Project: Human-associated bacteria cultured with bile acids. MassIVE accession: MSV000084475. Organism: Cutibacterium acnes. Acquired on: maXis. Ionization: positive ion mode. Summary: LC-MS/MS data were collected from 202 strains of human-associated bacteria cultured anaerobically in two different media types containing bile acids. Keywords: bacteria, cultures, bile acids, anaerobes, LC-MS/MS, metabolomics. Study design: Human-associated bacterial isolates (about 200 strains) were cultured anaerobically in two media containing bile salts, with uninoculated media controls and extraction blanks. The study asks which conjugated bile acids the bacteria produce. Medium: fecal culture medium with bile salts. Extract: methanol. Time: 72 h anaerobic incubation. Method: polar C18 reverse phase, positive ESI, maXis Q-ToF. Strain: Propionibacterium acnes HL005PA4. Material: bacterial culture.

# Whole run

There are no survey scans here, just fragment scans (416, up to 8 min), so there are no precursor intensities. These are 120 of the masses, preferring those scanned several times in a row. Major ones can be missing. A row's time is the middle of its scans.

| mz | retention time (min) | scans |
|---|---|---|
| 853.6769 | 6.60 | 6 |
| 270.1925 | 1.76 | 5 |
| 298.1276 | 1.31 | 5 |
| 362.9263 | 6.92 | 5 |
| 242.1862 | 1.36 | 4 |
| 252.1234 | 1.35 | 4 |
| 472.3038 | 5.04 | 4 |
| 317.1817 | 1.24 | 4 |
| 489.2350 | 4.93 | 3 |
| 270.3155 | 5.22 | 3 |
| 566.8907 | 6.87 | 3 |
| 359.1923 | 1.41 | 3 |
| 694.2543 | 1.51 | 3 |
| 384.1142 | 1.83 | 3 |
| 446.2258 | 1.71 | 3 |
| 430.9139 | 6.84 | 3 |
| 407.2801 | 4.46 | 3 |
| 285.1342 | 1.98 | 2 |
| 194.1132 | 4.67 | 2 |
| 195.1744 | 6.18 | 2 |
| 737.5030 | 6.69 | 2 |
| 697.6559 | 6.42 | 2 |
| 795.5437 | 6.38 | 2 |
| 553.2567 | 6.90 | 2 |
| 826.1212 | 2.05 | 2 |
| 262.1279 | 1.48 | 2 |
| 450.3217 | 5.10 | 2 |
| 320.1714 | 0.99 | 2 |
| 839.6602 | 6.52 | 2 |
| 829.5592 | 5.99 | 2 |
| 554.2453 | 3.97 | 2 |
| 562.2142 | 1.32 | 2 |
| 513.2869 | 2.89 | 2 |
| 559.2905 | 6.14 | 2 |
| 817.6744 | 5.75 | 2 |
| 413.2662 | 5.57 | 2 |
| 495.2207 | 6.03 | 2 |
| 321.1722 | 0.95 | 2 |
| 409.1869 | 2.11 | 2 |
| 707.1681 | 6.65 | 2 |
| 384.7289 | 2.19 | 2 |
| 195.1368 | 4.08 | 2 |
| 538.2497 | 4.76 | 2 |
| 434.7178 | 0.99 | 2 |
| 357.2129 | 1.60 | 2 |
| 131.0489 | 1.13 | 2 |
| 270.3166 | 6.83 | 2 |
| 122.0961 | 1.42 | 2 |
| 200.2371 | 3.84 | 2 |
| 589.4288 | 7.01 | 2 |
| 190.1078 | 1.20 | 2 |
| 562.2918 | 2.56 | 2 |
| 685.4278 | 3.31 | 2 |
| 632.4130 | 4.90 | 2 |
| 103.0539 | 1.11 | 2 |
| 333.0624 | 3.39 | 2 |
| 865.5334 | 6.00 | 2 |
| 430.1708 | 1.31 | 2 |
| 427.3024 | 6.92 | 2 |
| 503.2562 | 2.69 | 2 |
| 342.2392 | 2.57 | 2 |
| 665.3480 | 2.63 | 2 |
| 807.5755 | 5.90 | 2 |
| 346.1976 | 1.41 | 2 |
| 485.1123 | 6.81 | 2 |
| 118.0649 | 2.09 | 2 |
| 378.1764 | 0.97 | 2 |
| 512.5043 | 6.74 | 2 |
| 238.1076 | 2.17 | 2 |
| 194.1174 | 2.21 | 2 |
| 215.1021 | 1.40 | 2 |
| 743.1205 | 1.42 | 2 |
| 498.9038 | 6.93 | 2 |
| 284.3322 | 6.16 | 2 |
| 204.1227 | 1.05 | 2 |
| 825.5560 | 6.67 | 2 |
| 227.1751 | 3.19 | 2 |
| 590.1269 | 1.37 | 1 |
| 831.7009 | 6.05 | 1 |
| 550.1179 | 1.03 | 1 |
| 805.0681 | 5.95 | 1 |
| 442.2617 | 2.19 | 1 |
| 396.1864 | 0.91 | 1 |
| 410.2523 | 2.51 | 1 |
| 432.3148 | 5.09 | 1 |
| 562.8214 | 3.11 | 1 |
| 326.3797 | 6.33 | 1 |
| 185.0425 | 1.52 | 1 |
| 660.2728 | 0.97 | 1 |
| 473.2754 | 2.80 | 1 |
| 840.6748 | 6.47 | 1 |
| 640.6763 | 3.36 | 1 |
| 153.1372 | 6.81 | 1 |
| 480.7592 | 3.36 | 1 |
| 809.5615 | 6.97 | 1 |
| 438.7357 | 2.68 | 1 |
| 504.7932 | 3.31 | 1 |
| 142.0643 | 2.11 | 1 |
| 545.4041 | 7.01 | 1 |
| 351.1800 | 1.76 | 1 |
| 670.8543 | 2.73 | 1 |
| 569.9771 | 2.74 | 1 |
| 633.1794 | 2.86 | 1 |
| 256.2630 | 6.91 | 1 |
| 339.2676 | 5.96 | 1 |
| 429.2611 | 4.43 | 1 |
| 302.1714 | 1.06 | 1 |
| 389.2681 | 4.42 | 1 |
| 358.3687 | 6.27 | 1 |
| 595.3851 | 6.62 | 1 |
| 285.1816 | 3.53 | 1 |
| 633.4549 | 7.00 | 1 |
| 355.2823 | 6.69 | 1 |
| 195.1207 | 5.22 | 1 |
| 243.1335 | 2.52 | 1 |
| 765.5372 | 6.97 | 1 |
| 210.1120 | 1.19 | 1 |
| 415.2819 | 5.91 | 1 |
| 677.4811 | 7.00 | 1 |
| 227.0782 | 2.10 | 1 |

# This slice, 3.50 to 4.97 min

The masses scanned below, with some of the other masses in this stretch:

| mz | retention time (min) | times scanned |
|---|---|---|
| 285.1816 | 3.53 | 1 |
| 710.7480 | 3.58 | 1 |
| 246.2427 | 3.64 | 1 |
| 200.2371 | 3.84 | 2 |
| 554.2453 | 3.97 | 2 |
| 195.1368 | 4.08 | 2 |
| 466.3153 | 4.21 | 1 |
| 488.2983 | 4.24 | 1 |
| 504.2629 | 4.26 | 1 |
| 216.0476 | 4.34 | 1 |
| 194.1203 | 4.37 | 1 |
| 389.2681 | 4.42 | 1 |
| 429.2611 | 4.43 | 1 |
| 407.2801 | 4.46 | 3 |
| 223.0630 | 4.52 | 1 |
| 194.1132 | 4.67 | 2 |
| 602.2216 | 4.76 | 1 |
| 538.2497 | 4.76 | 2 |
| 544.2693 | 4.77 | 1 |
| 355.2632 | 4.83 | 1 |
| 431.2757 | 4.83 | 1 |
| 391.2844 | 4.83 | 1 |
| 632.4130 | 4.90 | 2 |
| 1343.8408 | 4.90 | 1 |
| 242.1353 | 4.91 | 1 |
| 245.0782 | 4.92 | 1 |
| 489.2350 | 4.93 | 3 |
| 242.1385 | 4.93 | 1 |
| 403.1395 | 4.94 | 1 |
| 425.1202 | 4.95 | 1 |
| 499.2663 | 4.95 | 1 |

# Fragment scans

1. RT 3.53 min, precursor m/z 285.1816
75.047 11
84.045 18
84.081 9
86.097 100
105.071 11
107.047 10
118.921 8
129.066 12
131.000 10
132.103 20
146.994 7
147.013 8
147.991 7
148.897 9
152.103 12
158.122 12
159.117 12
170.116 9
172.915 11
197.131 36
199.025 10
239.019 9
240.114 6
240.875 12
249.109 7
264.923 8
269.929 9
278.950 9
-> Best ion formula, uncertain: C14H25N2O4+.
Peaks: 159.117: C12H15+; 132.103: C6H14NO2+ (loss of C8H11NO2); 129.066: C5H9N2O2+ (loss of C9H16O2); 105.071: C8H9+ (loss of C6H16N2O4); 86.097: C5H12N+ (loss of C9H13NO4); 84.081: C5H10N+; 84.045: C4H6NO+

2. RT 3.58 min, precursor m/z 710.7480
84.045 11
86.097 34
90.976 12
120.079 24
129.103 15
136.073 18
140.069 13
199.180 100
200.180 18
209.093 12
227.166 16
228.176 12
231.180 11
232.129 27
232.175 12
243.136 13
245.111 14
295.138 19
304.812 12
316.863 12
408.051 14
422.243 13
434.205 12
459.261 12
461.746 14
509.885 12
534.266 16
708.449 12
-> Small ions: 129.103 C6H13N2O+, 86.097 C5H12N+, 84.045 C4H6NO+.

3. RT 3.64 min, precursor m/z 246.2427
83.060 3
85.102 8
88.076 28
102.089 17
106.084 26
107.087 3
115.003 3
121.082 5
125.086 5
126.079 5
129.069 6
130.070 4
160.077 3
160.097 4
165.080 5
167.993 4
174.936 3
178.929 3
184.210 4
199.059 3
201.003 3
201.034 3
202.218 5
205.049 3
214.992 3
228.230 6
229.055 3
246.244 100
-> Composition C14H32NO2+; not identified further.

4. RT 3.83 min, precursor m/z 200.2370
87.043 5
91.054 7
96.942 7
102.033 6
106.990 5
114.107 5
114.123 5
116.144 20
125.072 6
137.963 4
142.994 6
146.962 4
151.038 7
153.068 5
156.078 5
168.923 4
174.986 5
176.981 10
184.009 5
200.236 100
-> Best ion formula, uncertain: C13H30N+.

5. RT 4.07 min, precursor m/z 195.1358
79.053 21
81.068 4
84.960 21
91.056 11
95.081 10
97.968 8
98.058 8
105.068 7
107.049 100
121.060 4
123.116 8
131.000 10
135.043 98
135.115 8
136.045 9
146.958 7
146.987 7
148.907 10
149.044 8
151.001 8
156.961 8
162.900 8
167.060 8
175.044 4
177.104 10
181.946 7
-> Small ions: 123.116 C9H15+, 79.053 C6H7+.

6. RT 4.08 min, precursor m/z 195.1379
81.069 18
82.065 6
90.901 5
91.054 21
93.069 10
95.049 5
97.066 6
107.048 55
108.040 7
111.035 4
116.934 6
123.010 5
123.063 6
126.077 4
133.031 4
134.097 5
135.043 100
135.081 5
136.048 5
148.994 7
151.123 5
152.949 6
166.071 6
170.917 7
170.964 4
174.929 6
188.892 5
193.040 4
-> Likely formula C12H18O2 ([M+H]+, ion C12H19O2+). Some main peaks are unassigned, so the spectrum may be mixed.

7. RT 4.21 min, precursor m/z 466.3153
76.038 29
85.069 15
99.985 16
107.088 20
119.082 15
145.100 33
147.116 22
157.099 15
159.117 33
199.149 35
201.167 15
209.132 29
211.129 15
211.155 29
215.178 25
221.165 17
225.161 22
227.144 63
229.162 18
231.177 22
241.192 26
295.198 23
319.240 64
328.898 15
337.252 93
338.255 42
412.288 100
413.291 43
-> Composition C26H44NO6+; not identified further.

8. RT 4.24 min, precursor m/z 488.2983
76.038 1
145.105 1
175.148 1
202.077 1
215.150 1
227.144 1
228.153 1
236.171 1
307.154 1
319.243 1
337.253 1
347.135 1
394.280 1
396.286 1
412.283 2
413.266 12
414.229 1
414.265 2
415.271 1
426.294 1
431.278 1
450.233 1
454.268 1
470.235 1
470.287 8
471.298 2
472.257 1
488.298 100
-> [M+Na]+ of C26H43NO6; a weak lead is glycocholic acid, CC(CCC(=O)NCC(=O)O)C1CCC2C3C(O)CC4CC(O)CCC4(C)C3CC(O)C12C or something close to it. Class: Steroids and steroid derivatives. A better scan would help confirm this.
Peaks: 488.298: C26H43NNaO6+ (precursor); 471.298: C26H42NNaO5+•; 470.287: C26H41NNaO5+ (loss of H2O); 414.265: C25H36NO4+; 413.266: C24H38NaO4+ (loss of C2H5NO2); 396.286: C24H39NNaO2+ (loss of C2H4O4); 337.253: C24H33O+; 319.243: C24H31+; 307.154: C17H23O5+ (loss of C9H20NNaO); 227.144: C16H19O+; 175.148: C13H19+

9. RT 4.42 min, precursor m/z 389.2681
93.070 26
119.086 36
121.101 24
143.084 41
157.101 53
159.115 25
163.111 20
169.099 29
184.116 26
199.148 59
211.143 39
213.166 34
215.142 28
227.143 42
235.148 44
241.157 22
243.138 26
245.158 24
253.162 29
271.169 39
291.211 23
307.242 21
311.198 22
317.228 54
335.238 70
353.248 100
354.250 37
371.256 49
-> Composition C24H37O4+; not identified further.

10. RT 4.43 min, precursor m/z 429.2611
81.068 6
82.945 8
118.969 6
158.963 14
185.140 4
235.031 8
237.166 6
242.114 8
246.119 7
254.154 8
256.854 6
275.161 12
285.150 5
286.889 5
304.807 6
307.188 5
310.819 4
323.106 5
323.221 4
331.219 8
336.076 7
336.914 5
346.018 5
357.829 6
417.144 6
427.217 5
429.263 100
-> Best ion formula, uncertain: C24H38NaO5+. A better scan would help confirm this.

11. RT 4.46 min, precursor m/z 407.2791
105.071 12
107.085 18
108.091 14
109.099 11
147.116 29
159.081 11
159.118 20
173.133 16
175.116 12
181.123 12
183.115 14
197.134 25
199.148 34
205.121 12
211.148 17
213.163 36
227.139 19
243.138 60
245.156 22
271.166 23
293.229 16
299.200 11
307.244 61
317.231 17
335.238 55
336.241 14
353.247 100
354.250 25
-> C24H38O5, [M+H]+: 3-alpha-7-beta-12-keto or an isomer (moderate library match). CC(CCC(=O)O)C1CCC2C3C(O)CC4CC(O)CCC4(C)C3CC(=O)C12C. Belongs to Steroids and steroid derivatives.
Peaks: 353.247: C24H33O2+ (loss of 3 H2O); 335.238: C24H31O+; 317.231: C17H33O5+ (loss of C7H6); 307.244: C23H31+; 213.163: C16H21+ (loss of C8H18O5); 211.148: C16H19+; 199.148: C15H19+; 147.116: C11H15+; 107.085: C8H11+

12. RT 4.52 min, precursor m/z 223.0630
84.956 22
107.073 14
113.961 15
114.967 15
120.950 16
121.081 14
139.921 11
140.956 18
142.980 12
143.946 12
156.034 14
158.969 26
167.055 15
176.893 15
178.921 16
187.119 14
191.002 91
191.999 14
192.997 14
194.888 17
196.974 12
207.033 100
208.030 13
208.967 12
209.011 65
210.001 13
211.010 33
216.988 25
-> Best ion formula, uncertain: C9H19S3+. A better scan would help confirm this. Some main peaks are unassigned, so the spectrum may be mixed.

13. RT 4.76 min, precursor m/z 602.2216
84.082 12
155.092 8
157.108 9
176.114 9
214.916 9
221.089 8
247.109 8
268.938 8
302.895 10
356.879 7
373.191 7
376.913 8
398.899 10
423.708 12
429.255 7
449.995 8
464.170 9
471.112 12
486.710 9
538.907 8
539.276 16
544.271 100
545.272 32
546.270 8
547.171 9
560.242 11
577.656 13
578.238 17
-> Small ions: 157.108 C6H13N4O+, 155.092 C6H11N4O+, 84.082 C5H10N+.

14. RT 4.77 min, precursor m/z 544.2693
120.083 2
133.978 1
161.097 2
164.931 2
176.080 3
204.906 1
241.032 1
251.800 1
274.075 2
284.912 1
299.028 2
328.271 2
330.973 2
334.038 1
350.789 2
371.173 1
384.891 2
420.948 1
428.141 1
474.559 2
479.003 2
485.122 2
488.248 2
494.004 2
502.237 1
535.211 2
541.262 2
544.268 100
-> Best ion formula, uncertain: C31H39NNaO6+. A better scan would help confirm this.

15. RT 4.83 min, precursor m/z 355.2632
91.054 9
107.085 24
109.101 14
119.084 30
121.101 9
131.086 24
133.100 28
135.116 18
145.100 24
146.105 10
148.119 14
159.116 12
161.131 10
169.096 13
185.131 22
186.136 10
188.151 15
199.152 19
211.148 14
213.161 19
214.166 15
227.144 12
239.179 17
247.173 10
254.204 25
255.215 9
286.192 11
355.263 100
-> Composition C24H35O2+; not identified further.

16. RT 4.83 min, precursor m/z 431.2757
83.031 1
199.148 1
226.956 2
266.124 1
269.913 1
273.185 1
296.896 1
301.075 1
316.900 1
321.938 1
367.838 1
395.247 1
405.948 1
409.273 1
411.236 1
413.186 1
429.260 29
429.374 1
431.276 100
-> Composition C24H40NaO5+; not identified further. A better scan would help confirm this.

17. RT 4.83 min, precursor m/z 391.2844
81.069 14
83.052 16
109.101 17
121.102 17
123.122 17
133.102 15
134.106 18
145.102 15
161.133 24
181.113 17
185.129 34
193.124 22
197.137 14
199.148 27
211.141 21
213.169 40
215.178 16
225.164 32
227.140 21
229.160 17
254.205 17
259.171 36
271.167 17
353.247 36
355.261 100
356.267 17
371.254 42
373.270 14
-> Composition C24H39O4+; not identified further.

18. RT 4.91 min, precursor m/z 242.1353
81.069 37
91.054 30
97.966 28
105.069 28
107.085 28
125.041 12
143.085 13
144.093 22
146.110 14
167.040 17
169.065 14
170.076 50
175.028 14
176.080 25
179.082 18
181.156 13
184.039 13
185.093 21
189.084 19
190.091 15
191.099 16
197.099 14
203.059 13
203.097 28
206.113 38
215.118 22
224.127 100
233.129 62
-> No annotation.

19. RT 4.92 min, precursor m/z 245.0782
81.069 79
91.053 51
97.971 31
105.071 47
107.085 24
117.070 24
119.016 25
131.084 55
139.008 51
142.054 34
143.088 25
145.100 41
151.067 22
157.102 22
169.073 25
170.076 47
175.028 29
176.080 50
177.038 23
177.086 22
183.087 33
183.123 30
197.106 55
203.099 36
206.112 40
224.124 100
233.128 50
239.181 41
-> Best ion formula, uncertain: C12H14NaO4+. Some main peaks are unassigned, so the spectrum may be mixed.

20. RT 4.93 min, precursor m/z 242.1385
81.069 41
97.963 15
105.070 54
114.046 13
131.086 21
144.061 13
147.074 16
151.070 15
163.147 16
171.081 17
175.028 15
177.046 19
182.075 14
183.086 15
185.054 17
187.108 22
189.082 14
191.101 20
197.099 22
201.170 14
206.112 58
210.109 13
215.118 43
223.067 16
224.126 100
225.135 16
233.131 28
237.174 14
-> Best ion formula, uncertain: C12H20NO4+. Some main peaks are unassigned, so the spectrum may be mixed.

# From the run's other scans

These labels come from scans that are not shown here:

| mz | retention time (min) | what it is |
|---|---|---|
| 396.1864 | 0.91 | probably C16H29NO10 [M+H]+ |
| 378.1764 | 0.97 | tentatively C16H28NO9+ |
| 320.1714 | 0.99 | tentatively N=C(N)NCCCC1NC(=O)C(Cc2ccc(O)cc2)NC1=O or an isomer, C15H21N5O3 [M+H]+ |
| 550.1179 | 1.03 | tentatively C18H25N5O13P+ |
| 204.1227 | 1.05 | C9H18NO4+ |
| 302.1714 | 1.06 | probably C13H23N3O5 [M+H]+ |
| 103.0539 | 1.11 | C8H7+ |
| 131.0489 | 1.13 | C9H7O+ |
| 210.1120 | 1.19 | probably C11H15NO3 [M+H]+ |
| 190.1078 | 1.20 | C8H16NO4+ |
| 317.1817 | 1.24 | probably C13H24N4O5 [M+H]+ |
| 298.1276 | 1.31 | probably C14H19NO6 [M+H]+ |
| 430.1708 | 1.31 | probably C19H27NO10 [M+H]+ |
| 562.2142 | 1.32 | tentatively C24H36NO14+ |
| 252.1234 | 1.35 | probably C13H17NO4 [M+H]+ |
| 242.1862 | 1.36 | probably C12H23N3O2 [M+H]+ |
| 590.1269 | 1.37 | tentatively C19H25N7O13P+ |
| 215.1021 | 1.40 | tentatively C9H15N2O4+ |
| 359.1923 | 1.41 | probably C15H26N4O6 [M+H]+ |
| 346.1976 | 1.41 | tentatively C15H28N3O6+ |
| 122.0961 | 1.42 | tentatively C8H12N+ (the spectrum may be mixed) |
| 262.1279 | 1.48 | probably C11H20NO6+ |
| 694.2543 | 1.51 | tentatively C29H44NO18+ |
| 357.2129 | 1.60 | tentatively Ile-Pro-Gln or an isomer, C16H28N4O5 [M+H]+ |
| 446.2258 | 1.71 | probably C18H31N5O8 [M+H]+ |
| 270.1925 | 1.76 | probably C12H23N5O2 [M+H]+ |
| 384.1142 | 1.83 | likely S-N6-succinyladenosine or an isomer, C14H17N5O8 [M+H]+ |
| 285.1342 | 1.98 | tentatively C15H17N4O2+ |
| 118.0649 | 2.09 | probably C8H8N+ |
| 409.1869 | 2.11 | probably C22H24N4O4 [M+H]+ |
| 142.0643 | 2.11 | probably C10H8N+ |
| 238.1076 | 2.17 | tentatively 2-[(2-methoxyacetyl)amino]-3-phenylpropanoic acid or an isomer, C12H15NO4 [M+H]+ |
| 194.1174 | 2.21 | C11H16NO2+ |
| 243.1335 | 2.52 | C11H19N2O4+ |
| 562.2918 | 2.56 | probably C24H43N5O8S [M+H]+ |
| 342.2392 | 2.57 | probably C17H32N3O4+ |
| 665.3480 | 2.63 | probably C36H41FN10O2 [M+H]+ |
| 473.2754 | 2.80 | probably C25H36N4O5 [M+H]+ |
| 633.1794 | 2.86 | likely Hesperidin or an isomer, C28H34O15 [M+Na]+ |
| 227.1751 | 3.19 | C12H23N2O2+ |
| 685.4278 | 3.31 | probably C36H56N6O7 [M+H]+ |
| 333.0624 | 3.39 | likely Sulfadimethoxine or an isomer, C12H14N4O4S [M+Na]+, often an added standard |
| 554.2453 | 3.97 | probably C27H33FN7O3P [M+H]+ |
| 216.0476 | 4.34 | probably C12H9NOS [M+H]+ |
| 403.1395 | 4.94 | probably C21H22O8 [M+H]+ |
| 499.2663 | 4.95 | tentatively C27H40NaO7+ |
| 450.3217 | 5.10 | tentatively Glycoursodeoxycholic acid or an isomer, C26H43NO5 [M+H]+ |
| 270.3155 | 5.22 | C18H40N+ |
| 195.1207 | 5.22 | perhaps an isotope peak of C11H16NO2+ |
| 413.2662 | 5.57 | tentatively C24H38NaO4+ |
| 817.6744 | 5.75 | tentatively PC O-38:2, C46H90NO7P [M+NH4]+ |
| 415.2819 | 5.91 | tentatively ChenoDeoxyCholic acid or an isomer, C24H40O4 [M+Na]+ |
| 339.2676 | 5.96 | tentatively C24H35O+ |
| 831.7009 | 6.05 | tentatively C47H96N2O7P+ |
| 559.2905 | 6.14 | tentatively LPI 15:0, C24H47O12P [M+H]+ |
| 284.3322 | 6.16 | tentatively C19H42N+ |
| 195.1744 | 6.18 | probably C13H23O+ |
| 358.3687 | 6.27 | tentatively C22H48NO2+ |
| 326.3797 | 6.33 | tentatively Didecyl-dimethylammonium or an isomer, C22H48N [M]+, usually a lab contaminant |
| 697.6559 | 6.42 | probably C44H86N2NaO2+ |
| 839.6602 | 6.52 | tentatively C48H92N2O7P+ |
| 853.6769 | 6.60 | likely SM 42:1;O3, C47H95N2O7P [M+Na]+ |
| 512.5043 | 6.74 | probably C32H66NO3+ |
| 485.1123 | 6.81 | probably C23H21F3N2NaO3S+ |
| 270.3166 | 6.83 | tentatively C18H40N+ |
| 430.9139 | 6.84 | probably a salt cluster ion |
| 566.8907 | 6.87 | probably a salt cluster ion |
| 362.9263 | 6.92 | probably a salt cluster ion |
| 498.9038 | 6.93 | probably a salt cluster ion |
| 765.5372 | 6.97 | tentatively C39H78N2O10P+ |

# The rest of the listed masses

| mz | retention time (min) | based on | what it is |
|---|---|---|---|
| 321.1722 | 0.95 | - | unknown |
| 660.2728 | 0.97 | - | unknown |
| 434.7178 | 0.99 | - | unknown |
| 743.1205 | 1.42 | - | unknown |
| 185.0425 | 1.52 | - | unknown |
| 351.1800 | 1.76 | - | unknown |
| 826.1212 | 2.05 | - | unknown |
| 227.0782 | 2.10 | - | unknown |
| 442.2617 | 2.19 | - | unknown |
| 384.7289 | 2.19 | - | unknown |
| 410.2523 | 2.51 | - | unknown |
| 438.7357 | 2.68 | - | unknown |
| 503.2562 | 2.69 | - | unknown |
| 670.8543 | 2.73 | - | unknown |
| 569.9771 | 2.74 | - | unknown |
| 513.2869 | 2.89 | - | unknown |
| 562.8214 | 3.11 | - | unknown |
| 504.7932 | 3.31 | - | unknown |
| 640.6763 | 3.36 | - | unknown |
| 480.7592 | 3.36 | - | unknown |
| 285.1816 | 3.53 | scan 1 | tentatively C14H25N2O4+ |
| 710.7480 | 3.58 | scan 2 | unknown |
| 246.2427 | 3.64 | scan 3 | probably C14H32NO2+ |
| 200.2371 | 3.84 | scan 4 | tentatively C13H30N+ |
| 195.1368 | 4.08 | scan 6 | probably C12H18O2 [M+H]+ (the spectrum may be mixed) |
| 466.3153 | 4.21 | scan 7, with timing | probably [M+H]+ of the molecule that gives 488.2983 (tentatively glycocholic acid or an isomer) |
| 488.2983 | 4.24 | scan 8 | tentatively glycocholic acid or an isomer, C26H43NO6 [M+Na]+ |
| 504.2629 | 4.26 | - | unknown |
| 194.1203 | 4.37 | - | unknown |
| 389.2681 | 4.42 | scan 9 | probably C24H37O4+ |
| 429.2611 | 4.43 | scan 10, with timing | probably [M+Na]+ of the molecule that gives 407.2801 (tentatively 3-alpha-7-beta-12-keto or an isomer) |
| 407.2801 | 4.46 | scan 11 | tentatively 3-alpha-7-beta-12-keto or an isomer, C24H38O5 [M+H]+ |
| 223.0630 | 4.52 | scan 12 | tentatively C9H19S3+ (the spectrum may be mixed) |
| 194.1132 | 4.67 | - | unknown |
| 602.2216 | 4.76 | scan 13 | unknown |
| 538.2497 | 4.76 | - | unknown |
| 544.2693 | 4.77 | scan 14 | tentatively C31H39NNaO6+ |
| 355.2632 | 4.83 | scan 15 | probably C24H35O2+ |
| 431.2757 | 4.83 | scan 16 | probably C24H40NaO5+ |
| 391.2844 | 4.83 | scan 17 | probably C24H39O4+ |
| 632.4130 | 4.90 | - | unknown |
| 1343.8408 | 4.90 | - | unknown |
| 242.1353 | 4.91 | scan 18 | unknown |
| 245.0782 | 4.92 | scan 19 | tentatively C12H14NaO4+ (the spectrum may be mixed) |
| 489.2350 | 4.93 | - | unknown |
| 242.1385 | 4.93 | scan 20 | tentatively C12H20NO4+ (the spectrum may be mixed) |
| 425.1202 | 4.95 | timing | probably [M+Na]+ of the molecule that gives 403.1395 (C21H22O8) |
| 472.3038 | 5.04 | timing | probably [M+Na]+ of the molecule that gives 450.3217 (tentatively Glycoursodeoxycholic acid or an isomer) |
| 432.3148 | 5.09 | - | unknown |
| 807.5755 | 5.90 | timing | probably [2M+Na]+ of the molecule that gives 415.2819 (tentatively ChenoDeoxyCholic acid or an isomer) |
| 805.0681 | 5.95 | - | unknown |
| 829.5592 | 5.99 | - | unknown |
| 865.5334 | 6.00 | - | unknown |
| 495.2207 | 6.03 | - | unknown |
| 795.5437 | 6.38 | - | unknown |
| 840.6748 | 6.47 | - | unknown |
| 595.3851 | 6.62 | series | probably a PEG-type polymer or detergent, one of a series with steps of C2H4O |
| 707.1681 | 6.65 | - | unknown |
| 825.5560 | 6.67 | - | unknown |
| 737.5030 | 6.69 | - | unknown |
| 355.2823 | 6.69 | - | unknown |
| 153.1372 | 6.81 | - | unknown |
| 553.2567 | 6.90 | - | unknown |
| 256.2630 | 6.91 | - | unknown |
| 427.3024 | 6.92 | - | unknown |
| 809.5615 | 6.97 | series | probably a PEG-type polymer or detergent, one of a series with steps of C2H4O |
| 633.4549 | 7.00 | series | probably a PEG-type polymer or detergent, one of a series with steps of C2H4O |
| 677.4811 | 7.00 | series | probably a PEG-type polymer or detergent, one of a series with steps of C2H4O |
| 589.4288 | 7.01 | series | probably a PEG-type polymer or detergent, one of a series with steps of C2H4O |
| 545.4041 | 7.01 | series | probably a PEG-type polymer or detergent, one of a series with steps of C2H4O |

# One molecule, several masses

- At 4.24 min, 2 masses probably come from one molecule, tentatively glycocholic acid or an isomer (C26H43NO6): 488.2983 [M+Na]+ and 466.3153 [M+H]+.
- At 4.46 min, 2 masses probably come from one molecule, tentatively 3-alpha-7-beta-12-keto or an isomer (C24H38O5): 407.2801 [M+H]+ and 429.2611 [M+Na]+.
- At 4.94 min, 2 masses probably come from one molecule, C21H22O8: 403.1395 [M+H]+ and 425.1202 [M+Na]+.
- At 5.10 min, 2 masses probably come from one molecule, tentatively Glycoursodeoxycholic acid or an isomer (C26H43NO5): 450.3217 [M+H]+ and 472.3038 [M+Na]+.
- At 5.91 min, 2 masses probably come from one molecule, tentatively ChenoDeoxyCholic acid or an isomer (C24H40O4): 415.2819 [M+Na]+ and 807.5755 [2M+Na]+.